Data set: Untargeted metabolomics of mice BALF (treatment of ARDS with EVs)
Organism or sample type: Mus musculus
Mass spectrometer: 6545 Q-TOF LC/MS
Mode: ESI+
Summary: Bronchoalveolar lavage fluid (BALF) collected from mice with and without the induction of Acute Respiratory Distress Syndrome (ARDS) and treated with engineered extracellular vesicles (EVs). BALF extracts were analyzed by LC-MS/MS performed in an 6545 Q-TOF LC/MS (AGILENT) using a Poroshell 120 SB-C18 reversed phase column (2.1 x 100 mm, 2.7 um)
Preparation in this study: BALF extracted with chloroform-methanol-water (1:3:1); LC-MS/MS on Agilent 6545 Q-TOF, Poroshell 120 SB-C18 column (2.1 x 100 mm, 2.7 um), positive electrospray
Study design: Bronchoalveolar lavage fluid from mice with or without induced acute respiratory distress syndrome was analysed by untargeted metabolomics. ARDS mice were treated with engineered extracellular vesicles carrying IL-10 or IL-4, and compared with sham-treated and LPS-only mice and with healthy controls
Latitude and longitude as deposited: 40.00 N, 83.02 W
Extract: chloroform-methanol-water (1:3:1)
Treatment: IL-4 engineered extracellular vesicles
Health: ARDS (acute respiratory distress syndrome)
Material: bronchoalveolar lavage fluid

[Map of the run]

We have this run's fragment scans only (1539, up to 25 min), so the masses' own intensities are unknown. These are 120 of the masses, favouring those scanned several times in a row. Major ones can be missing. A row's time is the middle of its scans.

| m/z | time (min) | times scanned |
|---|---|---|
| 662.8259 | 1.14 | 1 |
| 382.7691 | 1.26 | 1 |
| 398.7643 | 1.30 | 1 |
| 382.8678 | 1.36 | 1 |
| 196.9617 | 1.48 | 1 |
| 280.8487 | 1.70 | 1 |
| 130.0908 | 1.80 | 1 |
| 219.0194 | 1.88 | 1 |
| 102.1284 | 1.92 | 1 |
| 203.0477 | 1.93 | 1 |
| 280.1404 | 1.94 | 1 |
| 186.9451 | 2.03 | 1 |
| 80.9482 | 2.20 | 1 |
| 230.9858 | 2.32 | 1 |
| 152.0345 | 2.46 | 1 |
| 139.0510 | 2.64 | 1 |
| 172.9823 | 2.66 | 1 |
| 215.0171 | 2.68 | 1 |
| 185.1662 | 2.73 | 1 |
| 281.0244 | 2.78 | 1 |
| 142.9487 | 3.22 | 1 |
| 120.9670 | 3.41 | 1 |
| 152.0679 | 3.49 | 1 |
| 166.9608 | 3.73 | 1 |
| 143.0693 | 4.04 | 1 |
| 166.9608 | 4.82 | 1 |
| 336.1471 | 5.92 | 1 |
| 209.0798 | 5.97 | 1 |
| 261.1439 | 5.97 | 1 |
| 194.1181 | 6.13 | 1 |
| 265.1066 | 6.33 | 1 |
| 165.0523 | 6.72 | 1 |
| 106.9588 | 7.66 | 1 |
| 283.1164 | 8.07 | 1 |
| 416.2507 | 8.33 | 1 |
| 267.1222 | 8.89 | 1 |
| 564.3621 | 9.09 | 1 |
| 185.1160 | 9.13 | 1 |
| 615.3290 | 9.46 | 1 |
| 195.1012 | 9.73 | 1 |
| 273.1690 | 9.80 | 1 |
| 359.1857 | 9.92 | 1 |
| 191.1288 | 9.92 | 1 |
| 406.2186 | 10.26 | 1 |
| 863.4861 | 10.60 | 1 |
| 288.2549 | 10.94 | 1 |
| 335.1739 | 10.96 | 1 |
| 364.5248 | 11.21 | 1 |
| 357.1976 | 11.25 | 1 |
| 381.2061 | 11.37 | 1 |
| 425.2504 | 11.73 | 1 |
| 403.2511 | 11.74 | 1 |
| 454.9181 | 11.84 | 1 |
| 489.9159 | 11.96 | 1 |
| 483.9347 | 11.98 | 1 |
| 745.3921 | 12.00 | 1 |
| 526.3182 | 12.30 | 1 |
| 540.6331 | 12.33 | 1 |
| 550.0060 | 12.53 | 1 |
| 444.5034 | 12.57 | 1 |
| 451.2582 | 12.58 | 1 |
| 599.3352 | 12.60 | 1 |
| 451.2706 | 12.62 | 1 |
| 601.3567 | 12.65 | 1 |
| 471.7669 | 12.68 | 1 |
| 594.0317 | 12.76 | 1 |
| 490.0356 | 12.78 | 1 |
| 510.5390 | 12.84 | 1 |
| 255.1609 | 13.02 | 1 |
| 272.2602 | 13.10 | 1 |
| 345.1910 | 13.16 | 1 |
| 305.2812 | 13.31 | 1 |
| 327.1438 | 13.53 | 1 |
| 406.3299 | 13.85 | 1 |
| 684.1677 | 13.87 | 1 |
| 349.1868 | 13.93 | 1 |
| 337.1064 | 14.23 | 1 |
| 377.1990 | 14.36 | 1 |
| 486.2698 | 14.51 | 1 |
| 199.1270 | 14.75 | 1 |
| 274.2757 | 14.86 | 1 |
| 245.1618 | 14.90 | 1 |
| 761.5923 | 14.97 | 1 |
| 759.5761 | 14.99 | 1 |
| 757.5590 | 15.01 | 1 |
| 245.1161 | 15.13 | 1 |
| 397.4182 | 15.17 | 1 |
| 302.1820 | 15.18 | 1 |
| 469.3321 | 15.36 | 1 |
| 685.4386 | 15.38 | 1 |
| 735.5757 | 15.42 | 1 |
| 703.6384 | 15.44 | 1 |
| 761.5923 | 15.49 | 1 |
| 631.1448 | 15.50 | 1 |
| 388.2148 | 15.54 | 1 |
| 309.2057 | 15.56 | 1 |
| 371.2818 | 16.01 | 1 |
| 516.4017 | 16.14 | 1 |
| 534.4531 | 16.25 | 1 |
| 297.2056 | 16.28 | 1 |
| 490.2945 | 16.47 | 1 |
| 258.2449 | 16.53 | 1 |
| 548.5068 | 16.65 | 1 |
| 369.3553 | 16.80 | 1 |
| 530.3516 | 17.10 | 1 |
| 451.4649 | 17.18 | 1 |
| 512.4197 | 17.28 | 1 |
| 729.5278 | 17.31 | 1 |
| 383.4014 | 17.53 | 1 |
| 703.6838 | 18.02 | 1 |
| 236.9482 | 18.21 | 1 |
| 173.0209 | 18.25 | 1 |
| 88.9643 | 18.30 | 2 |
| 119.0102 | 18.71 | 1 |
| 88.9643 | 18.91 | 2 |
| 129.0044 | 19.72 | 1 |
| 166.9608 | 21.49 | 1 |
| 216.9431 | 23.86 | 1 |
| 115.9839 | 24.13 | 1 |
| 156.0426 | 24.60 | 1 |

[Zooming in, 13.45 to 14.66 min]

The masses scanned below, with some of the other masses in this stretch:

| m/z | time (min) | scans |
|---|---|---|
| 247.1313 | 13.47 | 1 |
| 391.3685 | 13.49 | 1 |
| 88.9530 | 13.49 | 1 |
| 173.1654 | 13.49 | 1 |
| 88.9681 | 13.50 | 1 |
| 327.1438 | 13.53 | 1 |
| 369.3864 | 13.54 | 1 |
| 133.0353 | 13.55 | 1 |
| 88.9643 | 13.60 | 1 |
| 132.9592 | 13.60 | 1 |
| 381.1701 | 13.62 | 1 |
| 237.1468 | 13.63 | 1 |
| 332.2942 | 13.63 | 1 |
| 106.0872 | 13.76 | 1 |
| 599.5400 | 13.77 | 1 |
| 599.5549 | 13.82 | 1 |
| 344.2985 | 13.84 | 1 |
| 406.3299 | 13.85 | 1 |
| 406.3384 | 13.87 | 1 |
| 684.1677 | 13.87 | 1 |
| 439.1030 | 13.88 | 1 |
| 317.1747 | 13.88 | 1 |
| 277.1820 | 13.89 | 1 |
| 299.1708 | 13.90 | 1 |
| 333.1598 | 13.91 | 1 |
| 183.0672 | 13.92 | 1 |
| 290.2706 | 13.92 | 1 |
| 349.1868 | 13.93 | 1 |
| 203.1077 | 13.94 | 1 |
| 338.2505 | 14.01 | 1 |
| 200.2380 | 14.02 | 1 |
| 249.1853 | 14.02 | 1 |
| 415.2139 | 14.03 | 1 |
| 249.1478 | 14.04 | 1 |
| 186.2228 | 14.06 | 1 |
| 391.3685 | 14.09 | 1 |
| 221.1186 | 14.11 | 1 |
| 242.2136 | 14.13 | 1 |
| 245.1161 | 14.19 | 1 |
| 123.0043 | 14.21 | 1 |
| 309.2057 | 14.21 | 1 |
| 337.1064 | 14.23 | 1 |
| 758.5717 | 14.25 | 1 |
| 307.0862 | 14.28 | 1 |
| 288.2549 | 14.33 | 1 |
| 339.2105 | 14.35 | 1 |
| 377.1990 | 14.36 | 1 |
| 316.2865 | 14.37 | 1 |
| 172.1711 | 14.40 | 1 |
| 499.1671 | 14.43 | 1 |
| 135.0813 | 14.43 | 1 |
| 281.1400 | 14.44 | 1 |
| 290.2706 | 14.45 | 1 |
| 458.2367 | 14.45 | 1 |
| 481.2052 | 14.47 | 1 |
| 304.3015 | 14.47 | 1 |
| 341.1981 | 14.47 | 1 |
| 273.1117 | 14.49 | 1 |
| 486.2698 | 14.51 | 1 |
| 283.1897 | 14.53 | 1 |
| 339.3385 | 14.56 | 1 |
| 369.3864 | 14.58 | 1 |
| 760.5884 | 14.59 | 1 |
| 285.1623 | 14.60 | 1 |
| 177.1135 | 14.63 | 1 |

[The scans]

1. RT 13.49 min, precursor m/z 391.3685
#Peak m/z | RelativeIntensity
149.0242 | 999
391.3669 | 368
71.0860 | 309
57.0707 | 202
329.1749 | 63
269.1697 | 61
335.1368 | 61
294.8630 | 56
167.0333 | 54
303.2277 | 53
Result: Unknown.

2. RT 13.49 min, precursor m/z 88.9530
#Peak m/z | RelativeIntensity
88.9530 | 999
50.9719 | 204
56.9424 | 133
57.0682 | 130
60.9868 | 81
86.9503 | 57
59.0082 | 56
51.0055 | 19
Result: Likely inorganic or metal-containing ion. This scan alone may not settle the call.

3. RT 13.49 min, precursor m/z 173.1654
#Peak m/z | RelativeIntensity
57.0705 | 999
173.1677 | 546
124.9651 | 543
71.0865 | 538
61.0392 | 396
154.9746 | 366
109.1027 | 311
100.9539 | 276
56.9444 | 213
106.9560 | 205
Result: No annotation.

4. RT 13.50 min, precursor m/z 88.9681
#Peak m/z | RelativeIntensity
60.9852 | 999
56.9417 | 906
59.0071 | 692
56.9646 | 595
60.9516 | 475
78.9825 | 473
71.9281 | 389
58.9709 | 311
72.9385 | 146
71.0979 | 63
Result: Likely inorganic or metal-containing ion.

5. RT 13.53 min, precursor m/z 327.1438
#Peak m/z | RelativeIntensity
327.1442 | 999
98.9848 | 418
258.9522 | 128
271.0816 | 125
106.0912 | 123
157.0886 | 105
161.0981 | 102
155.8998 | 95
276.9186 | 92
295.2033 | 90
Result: The ion is C14H24NaO7+. This ion alone may not settle the call.

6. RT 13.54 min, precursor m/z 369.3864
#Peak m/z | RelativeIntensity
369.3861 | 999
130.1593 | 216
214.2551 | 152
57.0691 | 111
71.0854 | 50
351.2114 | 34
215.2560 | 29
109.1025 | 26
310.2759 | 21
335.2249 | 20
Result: Best ion formula, uncertain: C23H49N2O+. This scan alone may not settle the call.
Peaks: 57.0691 = C4H9+ | 71.0854 = C5H11+ | 109.1025 = C8H13+ | 130.1593 = C8H20N+ | 369.3861 = C23H49N2O+ precursor

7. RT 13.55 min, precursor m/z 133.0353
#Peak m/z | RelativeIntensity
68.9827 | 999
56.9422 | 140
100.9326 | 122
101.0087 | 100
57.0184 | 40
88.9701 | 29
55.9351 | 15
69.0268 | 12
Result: Probably not a sample metabolite as such: magnesium adduct ion, MgC3H9O4+.

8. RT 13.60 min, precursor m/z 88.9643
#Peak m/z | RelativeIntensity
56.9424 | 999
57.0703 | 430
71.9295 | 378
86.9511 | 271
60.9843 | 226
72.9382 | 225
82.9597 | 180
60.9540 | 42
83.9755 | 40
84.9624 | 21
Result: Likely inorganic or metal-containing ion.

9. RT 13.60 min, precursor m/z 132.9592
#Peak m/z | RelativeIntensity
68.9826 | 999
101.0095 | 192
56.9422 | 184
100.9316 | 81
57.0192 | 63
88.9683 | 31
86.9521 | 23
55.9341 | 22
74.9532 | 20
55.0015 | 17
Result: Likely inorganic or metal-containing ion.

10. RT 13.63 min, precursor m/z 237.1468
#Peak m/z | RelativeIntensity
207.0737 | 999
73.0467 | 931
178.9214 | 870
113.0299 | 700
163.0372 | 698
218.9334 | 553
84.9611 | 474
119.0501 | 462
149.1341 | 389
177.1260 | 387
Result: Mass differences fit C2H4O2 to 177.1260.

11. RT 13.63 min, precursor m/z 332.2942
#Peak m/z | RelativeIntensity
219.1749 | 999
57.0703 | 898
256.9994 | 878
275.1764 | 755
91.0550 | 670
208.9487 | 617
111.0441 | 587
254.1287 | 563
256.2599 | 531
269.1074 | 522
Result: Best ion formula, uncertain: C20H39NNaO+. This ion alone may not settle the call. Much of the strong signal is not assigned to this ion.

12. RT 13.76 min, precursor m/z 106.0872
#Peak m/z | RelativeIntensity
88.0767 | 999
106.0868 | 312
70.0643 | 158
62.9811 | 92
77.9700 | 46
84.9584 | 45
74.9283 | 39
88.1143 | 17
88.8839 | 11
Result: Likely Diethanolamine, OCCNCCO (C4H11NO2, [M+H]+). This scan alone may not settle the call.
Possible structures for C4H11NO2 [M+H]+ (probability): 82% Diethanolamine, OCCNCCO | 18% other
Peaks: 88.0767 = C4H10NO+ (H2O lost) | 106.0868 = C4H12NO2+ precursor

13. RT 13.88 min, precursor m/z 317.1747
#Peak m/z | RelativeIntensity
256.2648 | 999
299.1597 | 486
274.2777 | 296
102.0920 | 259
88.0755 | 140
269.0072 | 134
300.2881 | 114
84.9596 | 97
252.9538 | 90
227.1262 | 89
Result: No confident match or formula.

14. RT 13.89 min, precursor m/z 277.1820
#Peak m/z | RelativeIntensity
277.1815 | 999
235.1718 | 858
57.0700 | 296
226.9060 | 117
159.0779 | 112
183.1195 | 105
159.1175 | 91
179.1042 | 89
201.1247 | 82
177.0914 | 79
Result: The ion is C17H25O3+. This scan alone may not settle the call.

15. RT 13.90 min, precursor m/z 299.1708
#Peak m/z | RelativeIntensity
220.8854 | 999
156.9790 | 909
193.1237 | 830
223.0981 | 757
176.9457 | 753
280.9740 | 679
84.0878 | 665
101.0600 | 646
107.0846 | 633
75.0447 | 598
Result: No confident match or formula.

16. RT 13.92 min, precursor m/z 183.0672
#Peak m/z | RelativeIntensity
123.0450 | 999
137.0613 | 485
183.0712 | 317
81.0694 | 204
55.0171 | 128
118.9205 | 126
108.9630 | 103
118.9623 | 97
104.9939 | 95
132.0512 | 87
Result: Ion C9H11O4+, likely [M+H]+ of C9H10O4; structure open. This scan alone may not settle the call.
Peaks: 55.0171 = C3H3O+ | 81.0694 = C6H9+ | 123.0450 = C7H7O2+ (C2H4O2 lost)

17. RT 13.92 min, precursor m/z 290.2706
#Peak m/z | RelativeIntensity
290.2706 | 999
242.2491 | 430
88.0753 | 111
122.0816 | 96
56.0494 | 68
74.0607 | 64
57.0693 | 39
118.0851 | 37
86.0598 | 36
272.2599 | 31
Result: [M+H]+ of C16H35NO3; a weak lead is N,N-bis(2-hydroxyethyl)dodecan-1-amine oxide, CCCCCCCCCCCC[N+]([O-])(CCO)CCO or something close to it.
Possible structures for C16H35NO3 [M+H]+ (probability): 49% N,N-bis(2-hydroxyethyl)dodecan-1-amine oxide, CCCCCCCCCCCC[N+]([O-])(CCO)CCO | 51% other
Peaks: 56.0494 = C3H6N+ | 57.0693 = C4H9+ | 74.0607 = C3H8NO+ | 86.0598 = C4H8NO+ | 88.0753 = C4H10NO+ | 122.0816 = C4H12NO3+ | 242.2491 = C15H32NO+ (CH4O2 lost) | 272.2599 = C16H34NO2+ (H2O lost) | 290.2706 = C16H36NO3+ precursor

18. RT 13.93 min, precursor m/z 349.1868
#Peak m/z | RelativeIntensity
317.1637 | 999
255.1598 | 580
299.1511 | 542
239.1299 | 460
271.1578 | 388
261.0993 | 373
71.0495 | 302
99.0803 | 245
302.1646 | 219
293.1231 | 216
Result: Mass differences fit C4H8 to 293.1231.

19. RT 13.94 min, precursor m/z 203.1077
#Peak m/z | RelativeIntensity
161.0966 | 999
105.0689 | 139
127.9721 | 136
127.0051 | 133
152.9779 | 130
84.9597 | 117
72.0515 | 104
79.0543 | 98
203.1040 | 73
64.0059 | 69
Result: Ion C13H15O2+, likely [M+H]+ of C13H14O2; structure open.
Possible structures for C13H14O2 [M+H]+ (probability): 22% octadecanoyl-[ACP], C=C(C)C1Cc2cc(C(C)=O)ccc2O1 | 5% 1-(2-propyl-1-benzofuran-5-yl)ethanone, CCCc1cc2cc(C(C)=O)ccc2o1 | 4% CC(=O)c1ccc2c(c1)C=CC(C)(C)O2 | 69% other
Peaks: 79.0543 = C6H7+ | 161.0966 = C11H13O+ (C2H2O lost)

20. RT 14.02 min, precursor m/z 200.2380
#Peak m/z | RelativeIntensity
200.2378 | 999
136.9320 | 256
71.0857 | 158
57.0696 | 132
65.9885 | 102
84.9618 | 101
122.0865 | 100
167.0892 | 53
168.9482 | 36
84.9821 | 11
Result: Best ion formula, uncertain: C13H30N+. This scan alone may not settle the call.

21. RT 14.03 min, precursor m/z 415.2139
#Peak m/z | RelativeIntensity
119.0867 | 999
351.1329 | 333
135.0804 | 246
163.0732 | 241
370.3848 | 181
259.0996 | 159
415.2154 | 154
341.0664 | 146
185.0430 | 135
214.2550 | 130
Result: The ion is C24H31O6+.

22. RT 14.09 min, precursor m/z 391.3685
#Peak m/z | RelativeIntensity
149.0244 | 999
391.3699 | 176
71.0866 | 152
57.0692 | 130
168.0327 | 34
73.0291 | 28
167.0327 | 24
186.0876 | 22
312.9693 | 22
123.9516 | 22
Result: Best ion formula, uncertain: C23H48N2NaO+. This ion alone may not settle the call.

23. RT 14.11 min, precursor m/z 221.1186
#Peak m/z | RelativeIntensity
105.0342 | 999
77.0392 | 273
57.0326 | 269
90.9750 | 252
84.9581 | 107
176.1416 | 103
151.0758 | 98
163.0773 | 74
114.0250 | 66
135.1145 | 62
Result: Ion C13H17O3+, likely [M+H]+ of C13H16O3; structure open. This scan alone may not settle the call.
Peaks: 77.0392 = C6H5+ | 105.0342 = C7H5O+ | 151.0758 = C9H11O2+ (C4H6O lost)

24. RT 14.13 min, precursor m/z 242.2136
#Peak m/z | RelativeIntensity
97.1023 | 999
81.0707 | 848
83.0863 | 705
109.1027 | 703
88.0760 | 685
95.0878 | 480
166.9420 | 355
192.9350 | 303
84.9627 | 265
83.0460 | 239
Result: Best ion formula, uncertain: C14H28NO2+.
Peaks: 81.0707 = C6H9+ | 83.0863 = C6H11+ | 88.0760 = C4H10NO+ | 97.1023 = C7H13+

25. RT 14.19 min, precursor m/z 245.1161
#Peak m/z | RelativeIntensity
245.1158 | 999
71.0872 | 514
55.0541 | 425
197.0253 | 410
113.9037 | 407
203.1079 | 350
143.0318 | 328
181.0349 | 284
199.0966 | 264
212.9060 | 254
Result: No confident match or formula.

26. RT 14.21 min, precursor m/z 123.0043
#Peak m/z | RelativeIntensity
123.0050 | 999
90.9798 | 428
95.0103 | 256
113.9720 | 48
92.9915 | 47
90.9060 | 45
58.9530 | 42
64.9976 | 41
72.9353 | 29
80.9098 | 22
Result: Likely inorganic or metal-containing ion.

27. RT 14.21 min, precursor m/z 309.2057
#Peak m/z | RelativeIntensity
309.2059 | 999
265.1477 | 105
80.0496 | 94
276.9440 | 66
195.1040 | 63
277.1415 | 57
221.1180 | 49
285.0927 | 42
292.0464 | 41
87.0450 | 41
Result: Not annotated.

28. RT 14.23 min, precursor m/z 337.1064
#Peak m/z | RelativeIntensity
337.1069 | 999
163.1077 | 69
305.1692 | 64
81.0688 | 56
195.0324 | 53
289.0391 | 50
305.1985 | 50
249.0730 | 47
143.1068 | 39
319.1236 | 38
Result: Best ion formula, uncertain: C18H18NaO5+. This ion alone may not settle the call.

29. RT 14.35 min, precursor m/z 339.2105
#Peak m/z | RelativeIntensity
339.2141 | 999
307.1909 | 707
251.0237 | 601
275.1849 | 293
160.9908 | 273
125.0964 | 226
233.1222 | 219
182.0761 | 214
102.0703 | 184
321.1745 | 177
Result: No annotation.

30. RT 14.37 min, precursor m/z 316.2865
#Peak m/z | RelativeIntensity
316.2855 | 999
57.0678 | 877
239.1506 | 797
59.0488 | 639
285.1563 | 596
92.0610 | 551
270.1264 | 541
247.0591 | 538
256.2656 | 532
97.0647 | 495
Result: Best ion formula, uncertain: C18H38NO3+. Much of the strong signal is not assigned to this ion.

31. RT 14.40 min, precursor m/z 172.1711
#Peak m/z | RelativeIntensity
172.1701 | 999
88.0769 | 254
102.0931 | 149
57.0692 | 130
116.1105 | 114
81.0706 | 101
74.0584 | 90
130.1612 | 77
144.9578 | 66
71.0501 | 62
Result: The ion is C10H22NO+. This scan alone may not settle the call.

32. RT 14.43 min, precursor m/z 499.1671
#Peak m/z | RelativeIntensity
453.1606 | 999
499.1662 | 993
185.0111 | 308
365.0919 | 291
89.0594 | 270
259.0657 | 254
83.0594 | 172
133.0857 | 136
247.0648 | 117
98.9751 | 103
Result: Mass differences fit CH2O2 to 453.1606. Candidate ion formulas, none certain: C24H27N4O6S+ 0.12.

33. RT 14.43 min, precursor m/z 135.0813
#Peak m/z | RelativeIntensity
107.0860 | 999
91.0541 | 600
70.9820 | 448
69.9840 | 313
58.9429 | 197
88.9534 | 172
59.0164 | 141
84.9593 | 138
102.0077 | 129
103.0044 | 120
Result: Ion C9H11O+, likely [M+H]+ of C9H10O; structure open. Much of the strong signal is not assigned to this ion.

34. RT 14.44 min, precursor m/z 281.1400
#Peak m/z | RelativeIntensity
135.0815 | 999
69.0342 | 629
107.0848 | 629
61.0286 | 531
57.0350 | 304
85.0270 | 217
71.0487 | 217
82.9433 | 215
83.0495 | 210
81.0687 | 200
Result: The ion is C15H21O5+. This scan alone may not settle the call.
Peaks: 61.0286 = C2H5O2+ | 69.0342 = C4H5O+ | 71.0487 = C4H7O+ | 83.0495 = C5H7O+ | 135.0815 = C9H11O+

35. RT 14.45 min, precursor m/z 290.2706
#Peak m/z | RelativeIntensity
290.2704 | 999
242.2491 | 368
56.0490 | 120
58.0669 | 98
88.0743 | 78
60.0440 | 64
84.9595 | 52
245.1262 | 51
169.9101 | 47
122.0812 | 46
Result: The ion is C16H36NO3+. This scan alone may not settle the call.
Peaks: 56.0490 = C3H6N+ | 60.0440 = C2H6NO+ | 122.0812 = C4H12NO3+ | 242.2491 = C15H32NO+ (CH4O2 lost) | 290.2704 = C16H36NO3+ precursor

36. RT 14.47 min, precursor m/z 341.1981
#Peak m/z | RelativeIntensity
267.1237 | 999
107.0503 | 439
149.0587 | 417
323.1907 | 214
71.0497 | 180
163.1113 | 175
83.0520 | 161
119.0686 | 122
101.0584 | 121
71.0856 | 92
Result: Candidate ion formulas, none certain: C19H25N4O2+ 0.24.

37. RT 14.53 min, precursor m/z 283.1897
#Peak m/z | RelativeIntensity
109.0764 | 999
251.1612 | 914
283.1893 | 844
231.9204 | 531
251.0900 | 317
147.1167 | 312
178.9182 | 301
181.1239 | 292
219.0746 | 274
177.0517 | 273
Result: Unassigned.

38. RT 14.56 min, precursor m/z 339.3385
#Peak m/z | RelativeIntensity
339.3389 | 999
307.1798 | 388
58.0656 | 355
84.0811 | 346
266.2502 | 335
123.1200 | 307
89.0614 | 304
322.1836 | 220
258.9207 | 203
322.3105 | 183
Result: Best ion formula, uncertain: C21H43N2O+. Much of the strong signal is not assigned to this ion.

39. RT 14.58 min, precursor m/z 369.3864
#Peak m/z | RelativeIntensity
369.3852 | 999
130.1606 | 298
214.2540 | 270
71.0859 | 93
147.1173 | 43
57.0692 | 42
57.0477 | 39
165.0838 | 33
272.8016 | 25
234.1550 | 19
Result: Ion C23H49N2O+, likely [M+H]+ of C23H48N2O; structure open. This scan alone may not settle the call.
Possible structures for C23H48N2O [M+H]+ (probability): 8% Stearamidopropyl dimethylamine, CCCCCCCCCCCCCCCCCC(=O)NCCCN(C)C | 4% 1-octyl-3-tetradecylurea, CCCCCCCCCCCCCCNC(=O)NCCCCCCCC | 4% 20-methylhenicosylurea, CC(C)CCCCCCCCCCCCCCCCCCCNC(N)=O | 3% docosylurea, CCCCCCCCCCCCCCCCCCCCCCNC(N)=O | 81% other
Peaks: 57.0692 = C4H9+ | 71.0859 = C5H11+ | 147.1173 = C11H15+ | 214.2540 = C14H32N+ | 369.3852 = C23H49N2O+ precursor

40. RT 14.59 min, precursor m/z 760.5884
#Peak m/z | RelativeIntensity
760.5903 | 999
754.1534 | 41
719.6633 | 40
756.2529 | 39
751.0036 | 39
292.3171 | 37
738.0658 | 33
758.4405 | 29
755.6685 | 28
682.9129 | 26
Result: Best ion formula, uncertain: C42H83NO8P+.

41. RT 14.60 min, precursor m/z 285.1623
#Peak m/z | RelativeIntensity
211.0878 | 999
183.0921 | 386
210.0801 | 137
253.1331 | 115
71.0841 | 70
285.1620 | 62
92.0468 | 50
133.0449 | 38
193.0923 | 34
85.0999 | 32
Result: Ion C17H21N2O2+, likely [M+H]+ of C17H20N2O2; structure open.
Peaks: 183.0921 = C12H11N2+ | 210.0801 = C13H10N2O+• | 211.0878 = C13H11N2O+ (C4H10O lost) | 253.1331 = C16H17N2O+ (CH4O lost) | 285.1620 = C17H21N2O2+ precursor

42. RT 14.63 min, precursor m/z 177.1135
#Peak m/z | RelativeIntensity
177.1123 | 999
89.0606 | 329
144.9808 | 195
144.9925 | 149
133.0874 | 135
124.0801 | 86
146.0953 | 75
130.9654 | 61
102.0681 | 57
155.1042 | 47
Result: Best ion formula, uncertain: C8H17O4+.

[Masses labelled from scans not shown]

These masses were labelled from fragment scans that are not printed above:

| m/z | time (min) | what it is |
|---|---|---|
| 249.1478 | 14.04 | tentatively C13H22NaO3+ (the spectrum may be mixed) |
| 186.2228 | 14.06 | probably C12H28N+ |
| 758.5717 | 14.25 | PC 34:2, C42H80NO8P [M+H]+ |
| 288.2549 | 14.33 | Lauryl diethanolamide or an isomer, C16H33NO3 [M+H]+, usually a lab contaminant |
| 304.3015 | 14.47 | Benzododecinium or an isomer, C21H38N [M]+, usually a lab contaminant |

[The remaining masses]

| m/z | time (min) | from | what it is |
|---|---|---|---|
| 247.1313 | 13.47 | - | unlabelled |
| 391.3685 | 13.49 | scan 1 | unlabelled |
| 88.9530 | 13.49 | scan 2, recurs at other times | probably an inorganic or metal-containing ion (perhaps background, or a peak's tail) |
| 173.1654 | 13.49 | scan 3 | unlabelled |
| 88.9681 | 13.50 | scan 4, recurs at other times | probably an inorganic or metal-containing ion (perhaps background, or a peak's tail) |
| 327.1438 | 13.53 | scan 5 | probably C14H24NaO7+ |
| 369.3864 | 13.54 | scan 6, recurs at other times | tentatively C23H49N2O+ (perhaps background, or a peak's tail) |
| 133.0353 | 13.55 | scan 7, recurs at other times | probably a magnesium adduct ion (perhaps background, or a peak's tail) |
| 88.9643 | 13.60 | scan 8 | probably an inorganic or metal-containing ion |
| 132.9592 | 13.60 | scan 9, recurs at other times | probably an inorganic or metal-containing ion (perhaps background, or a peak's tail) |
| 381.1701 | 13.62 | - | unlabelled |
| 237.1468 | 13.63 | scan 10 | unlabelled |
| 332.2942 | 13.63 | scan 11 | tentatively C20H39NNaO+ (the spectrum may be mixed) |
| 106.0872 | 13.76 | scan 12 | likely Diethanolamine, C4H11NO2 [M+H]+, usually a lab contaminant |
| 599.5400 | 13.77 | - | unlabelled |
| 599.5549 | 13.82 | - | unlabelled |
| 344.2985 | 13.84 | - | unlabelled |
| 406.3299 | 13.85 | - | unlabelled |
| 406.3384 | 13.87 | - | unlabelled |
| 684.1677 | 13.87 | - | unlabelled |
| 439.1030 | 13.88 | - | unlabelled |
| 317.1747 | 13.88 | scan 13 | unlabelled |
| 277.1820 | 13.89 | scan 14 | probably C17H25O3+ |
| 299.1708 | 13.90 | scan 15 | unlabelled |
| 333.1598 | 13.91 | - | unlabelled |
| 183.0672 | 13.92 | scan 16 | probably C9H10O4 [M+H]+ |
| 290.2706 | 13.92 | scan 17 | tentatively N,N-bis(2-hydroxyethyl)dodecan-1-amine oxide or an isomer, C16H35NO3 [M+H]+, usually a lab contaminant |
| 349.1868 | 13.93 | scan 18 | unlabelled |
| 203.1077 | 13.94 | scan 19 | probably C13H14O2 [M+H]+ |
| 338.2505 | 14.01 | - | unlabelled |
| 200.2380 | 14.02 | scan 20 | tentatively C13H30N+ |
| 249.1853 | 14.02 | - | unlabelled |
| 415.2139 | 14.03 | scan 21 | probably C24H31O6+ |
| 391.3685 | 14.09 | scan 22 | tentatively C23H48N2NaO+ |
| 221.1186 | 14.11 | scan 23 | probably C13H16O3 [M+H]+ |
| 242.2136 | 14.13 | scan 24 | tentatively C14H28NO2+ |
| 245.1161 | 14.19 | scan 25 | unlabelled |
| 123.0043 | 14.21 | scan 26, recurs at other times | probably an inorganic or metal-containing ion (perhaps background, or a peak's tail) |
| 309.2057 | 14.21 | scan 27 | unlabelled |
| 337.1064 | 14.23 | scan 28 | tentatively C18H18NaO5+ |
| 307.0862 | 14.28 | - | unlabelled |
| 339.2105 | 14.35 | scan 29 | unlabelled |
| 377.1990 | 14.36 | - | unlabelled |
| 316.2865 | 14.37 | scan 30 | tentatively C18H38NO3+ (the spectrum may be mixed) |
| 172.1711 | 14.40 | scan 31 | probably C10H22NO+ |
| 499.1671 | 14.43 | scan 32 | unlabelled |
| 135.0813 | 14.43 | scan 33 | probably C9H10O [M+H]+ (the spectrum may be mixed) |
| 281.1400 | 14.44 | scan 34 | probably C15H21O5+ |
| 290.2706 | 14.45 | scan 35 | probably C16H36NO3+ |
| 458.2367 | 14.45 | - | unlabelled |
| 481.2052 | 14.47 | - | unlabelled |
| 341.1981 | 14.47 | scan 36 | unlabelled |
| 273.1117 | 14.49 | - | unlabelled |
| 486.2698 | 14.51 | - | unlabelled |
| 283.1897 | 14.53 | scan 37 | unlabelled |
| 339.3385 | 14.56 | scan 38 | tentatively C21H43N2O+ (the spectrum may be mixed) |
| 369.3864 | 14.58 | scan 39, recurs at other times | probably C23H48N2O [M+H]+ (perhaps background, or a peak's tail) |
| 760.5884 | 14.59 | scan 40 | tentatively C42H83NO8P+ |
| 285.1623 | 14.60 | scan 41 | probably C17H20N2O2 [M+H]+ |
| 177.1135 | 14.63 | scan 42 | tentatively C8H17O4+ |